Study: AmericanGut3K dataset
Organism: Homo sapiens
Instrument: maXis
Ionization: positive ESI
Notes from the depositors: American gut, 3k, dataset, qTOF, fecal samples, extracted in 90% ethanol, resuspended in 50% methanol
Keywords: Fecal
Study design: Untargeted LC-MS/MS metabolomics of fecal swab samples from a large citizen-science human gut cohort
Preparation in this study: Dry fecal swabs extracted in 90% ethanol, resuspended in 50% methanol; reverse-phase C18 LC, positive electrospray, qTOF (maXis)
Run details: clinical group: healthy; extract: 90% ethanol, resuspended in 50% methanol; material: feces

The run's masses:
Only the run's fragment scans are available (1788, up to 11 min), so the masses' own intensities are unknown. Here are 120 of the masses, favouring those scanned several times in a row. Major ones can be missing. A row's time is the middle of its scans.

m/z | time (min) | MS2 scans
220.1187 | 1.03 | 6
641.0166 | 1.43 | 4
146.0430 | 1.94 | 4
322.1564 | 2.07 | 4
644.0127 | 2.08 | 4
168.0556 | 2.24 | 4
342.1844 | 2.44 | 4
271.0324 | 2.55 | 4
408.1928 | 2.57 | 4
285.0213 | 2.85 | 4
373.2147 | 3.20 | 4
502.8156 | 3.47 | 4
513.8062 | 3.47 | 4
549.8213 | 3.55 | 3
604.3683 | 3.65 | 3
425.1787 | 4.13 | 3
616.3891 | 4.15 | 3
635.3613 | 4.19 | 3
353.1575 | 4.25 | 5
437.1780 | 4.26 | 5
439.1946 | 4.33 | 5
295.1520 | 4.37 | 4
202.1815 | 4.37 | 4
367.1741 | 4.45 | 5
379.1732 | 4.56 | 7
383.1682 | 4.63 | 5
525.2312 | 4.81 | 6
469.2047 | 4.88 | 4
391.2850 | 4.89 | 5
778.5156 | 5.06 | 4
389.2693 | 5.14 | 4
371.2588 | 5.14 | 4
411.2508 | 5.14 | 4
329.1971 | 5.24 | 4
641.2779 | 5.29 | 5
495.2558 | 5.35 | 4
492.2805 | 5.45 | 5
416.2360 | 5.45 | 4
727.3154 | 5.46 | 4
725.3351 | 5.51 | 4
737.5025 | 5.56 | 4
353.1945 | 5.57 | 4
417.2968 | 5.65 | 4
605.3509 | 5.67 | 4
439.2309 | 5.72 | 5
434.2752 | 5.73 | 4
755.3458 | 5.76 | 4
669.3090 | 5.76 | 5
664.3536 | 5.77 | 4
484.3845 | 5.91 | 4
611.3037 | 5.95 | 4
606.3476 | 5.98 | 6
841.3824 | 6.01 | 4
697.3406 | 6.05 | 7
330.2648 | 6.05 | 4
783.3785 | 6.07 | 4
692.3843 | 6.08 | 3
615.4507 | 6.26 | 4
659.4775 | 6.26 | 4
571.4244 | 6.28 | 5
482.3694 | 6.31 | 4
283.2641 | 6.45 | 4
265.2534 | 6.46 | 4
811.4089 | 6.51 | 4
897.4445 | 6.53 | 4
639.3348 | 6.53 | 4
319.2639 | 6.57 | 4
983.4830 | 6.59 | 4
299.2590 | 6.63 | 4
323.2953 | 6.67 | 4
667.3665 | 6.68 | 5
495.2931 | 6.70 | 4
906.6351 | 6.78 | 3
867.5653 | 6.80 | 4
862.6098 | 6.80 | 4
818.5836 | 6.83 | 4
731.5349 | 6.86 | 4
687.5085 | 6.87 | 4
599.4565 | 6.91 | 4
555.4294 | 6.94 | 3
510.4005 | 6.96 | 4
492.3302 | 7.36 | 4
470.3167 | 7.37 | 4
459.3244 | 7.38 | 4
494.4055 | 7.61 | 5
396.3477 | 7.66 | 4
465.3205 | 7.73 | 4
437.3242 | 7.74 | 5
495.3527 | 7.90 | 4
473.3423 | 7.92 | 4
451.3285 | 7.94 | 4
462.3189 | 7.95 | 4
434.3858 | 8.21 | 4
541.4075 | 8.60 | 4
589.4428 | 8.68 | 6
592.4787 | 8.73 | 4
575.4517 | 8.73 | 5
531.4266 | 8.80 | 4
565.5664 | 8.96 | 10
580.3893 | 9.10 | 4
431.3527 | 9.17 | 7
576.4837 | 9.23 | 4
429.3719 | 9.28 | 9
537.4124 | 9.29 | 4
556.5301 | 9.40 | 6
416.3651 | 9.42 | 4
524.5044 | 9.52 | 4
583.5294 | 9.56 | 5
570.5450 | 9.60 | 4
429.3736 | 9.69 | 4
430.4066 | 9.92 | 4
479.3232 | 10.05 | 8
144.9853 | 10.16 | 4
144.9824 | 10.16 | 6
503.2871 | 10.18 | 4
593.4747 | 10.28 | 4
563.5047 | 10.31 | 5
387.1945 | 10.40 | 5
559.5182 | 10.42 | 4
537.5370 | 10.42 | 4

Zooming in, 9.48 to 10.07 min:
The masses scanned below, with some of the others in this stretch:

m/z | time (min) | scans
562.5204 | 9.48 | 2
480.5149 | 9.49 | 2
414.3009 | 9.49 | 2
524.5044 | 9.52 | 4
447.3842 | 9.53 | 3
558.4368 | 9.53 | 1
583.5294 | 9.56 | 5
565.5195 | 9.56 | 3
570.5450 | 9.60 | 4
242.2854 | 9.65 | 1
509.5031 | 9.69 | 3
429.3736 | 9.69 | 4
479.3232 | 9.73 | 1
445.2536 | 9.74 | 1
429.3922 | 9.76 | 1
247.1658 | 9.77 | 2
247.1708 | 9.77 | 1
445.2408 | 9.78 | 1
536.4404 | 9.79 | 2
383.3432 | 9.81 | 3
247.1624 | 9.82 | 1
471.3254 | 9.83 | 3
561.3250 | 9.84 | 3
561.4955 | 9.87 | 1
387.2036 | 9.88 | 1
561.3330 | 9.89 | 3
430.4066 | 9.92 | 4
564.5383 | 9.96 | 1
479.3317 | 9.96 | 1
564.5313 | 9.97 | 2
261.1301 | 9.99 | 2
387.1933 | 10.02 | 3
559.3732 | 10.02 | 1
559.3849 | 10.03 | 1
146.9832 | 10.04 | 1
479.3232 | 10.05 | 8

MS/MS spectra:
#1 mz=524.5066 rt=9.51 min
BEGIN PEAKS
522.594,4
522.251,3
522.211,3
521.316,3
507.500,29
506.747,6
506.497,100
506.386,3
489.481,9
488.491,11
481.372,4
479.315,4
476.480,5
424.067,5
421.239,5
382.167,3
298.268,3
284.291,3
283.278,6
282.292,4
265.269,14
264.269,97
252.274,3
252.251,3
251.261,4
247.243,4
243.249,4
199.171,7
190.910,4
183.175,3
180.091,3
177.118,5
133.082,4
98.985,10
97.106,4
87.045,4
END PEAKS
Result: The ion is C33H66NO3+. A better scan would help confirm this.

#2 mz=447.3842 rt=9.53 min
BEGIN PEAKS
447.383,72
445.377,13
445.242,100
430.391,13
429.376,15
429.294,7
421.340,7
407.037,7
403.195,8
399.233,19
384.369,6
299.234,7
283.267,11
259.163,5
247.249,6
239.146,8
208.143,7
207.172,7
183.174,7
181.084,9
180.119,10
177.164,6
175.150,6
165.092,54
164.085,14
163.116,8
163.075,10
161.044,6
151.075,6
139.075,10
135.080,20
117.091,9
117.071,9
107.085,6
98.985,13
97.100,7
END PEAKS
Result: Best ion formula, uncertain: C29H51O3+.

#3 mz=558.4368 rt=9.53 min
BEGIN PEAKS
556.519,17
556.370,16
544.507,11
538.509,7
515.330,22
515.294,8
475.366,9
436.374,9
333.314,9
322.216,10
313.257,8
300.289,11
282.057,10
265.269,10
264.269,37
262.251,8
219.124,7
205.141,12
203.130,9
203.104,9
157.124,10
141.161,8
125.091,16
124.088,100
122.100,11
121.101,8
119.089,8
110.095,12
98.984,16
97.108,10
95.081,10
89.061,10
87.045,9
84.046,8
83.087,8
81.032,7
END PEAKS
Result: Low-mass fragments fit 121.101 C9H13+, 110.095 C7H12N+.

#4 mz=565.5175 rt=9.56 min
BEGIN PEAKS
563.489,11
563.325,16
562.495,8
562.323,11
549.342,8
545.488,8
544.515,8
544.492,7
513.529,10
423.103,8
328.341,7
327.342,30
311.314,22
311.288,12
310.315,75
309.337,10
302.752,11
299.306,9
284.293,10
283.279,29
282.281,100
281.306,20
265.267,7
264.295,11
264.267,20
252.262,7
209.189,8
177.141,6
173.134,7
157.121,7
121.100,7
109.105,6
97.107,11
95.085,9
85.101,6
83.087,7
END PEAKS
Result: The ion is C36H69O4+. A better scan would help confirm this. Much of the strong signal is not assigned to this ion.

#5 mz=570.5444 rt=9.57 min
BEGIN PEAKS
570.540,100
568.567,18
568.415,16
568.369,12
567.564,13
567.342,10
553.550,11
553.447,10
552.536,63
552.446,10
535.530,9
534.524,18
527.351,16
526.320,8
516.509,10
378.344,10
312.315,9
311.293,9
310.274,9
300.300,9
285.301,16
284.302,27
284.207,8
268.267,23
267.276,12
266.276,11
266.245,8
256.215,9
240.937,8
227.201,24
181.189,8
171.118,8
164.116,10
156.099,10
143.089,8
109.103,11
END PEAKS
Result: Neutral losses: 2 H2O to 534.524, 3 H2O to 516.509.

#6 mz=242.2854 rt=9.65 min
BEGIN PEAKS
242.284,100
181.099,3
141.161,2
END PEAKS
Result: Best ion formula, uncertain: C16H36N+. A better scan would help confirm this.

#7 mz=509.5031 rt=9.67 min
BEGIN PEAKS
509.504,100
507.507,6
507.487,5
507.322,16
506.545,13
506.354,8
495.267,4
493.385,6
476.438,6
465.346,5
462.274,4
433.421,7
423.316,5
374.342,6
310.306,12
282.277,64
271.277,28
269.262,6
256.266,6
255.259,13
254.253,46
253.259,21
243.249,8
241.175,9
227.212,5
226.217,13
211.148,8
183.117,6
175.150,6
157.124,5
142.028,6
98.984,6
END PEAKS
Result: Best ion formula, uncertain: C32H65N2O2+. A better scan would help confirm this.

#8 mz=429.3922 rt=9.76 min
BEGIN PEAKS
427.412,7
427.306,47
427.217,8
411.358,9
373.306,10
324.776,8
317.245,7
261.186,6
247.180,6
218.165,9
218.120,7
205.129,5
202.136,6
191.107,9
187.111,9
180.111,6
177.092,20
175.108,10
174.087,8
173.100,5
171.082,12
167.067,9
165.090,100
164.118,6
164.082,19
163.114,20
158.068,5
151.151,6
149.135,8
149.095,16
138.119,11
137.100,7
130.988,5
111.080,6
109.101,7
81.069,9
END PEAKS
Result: Low-mass fragments fit 109.101 C8H13+, 81.069 C6H9+.

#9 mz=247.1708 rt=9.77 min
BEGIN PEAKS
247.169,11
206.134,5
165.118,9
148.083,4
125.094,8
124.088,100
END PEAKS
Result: Best ion formula, uncertain: C16H23O2+.

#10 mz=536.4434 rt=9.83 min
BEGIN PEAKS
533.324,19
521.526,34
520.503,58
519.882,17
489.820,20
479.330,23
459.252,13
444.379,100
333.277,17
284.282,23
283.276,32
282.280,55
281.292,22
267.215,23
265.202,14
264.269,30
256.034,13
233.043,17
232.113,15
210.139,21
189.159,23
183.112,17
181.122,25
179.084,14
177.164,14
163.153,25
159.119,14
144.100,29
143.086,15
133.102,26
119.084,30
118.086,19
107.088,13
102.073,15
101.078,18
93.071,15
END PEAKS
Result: Low-mass fragments fit 143.086 C11H11+, 119.084 C9H11+, 118.086 C5H12NO2+.

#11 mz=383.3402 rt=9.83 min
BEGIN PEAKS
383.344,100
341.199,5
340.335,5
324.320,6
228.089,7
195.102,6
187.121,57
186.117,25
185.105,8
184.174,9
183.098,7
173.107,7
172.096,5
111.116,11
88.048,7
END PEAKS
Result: Best ion formula, uncertain: C26H43N2+. A better scan would help confirm this.

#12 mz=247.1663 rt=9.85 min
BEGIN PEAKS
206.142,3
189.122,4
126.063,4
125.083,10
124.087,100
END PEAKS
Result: Best ion formula, uncertain: C12H19N6+.
Peak formulas, by exact mass: m/z 124.087 C6H10N3+ | m/z 125.083 C5H9N4+

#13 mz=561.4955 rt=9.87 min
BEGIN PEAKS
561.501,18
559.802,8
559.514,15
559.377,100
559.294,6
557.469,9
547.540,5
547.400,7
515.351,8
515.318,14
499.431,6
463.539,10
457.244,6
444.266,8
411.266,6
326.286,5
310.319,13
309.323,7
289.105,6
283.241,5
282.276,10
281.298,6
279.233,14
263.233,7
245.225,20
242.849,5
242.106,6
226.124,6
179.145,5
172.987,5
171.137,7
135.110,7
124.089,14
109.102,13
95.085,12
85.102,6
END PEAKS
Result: Best ion formula, uncertain: C33H66N2NaO3+. Another ion of the same compound would help confirm this.

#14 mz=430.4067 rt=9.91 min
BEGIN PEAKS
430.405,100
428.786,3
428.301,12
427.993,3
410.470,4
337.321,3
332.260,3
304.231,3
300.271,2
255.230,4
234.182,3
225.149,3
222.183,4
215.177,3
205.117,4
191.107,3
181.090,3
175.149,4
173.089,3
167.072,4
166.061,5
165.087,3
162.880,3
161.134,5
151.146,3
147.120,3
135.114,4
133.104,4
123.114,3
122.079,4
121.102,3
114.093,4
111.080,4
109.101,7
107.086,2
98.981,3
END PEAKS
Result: Best ion formula, uncertain: C29H52NO+. A better scan would help confirm this.

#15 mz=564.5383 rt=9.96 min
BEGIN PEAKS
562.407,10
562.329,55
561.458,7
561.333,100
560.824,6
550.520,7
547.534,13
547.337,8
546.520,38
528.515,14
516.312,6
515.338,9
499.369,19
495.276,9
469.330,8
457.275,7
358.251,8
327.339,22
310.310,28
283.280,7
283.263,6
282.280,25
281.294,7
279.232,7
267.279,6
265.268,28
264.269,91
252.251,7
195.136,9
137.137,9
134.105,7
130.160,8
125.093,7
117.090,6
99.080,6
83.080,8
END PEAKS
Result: The ion is C36H70NO3+. Much of the strong signal is not assigned to this ion.

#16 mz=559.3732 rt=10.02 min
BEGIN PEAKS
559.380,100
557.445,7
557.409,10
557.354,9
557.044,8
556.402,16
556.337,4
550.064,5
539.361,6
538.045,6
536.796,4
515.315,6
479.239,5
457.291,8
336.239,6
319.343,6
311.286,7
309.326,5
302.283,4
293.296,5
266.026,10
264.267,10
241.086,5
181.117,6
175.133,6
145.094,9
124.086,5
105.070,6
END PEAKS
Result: Low-mass fragments fit 124.086 C6H10N3+, 105.070 C8H9+.

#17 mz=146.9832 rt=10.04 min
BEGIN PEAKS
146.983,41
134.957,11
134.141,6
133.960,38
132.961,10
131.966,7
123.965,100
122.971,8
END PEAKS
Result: Reads as inorganic or metal-containing ion.

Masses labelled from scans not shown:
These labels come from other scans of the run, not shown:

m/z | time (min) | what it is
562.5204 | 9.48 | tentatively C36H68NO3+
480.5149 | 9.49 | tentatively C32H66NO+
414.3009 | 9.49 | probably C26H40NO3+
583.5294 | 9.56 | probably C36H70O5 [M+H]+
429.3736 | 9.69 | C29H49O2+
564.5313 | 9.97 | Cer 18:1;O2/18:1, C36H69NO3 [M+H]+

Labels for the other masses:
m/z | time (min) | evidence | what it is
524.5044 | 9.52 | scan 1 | probably C33H66NO3+
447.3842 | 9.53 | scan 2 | tentatively C29H51O3+
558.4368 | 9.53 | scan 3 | not assigned
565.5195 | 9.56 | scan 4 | probably C36H69O4+ (the spectrum may be mixed)
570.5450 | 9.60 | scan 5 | not assigned
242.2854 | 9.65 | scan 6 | tentatively C16H36N+
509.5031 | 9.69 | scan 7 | tentatively C32H65N2O2+
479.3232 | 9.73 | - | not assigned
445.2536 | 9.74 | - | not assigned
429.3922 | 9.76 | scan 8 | not assigned
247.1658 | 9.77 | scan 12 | tentatively C12H19N6+
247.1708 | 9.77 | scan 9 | tentatively C16H23O2+
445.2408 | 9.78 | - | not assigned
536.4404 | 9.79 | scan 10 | not assigned
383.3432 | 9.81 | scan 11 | tentatively C26H43N2+
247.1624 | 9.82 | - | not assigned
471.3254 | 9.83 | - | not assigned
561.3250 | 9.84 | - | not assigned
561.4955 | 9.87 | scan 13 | tentatively C33H66N2NaO3+
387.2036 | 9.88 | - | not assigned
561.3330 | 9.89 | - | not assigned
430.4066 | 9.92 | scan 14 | tentatively C29H52NO+
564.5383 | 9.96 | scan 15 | probably C36H70NO3+ (the spectrum may be mixed)
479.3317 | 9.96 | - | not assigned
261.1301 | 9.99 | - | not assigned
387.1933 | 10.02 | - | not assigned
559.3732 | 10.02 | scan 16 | not assigned
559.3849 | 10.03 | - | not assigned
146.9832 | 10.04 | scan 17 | probably an inorganic or metal-containing ion
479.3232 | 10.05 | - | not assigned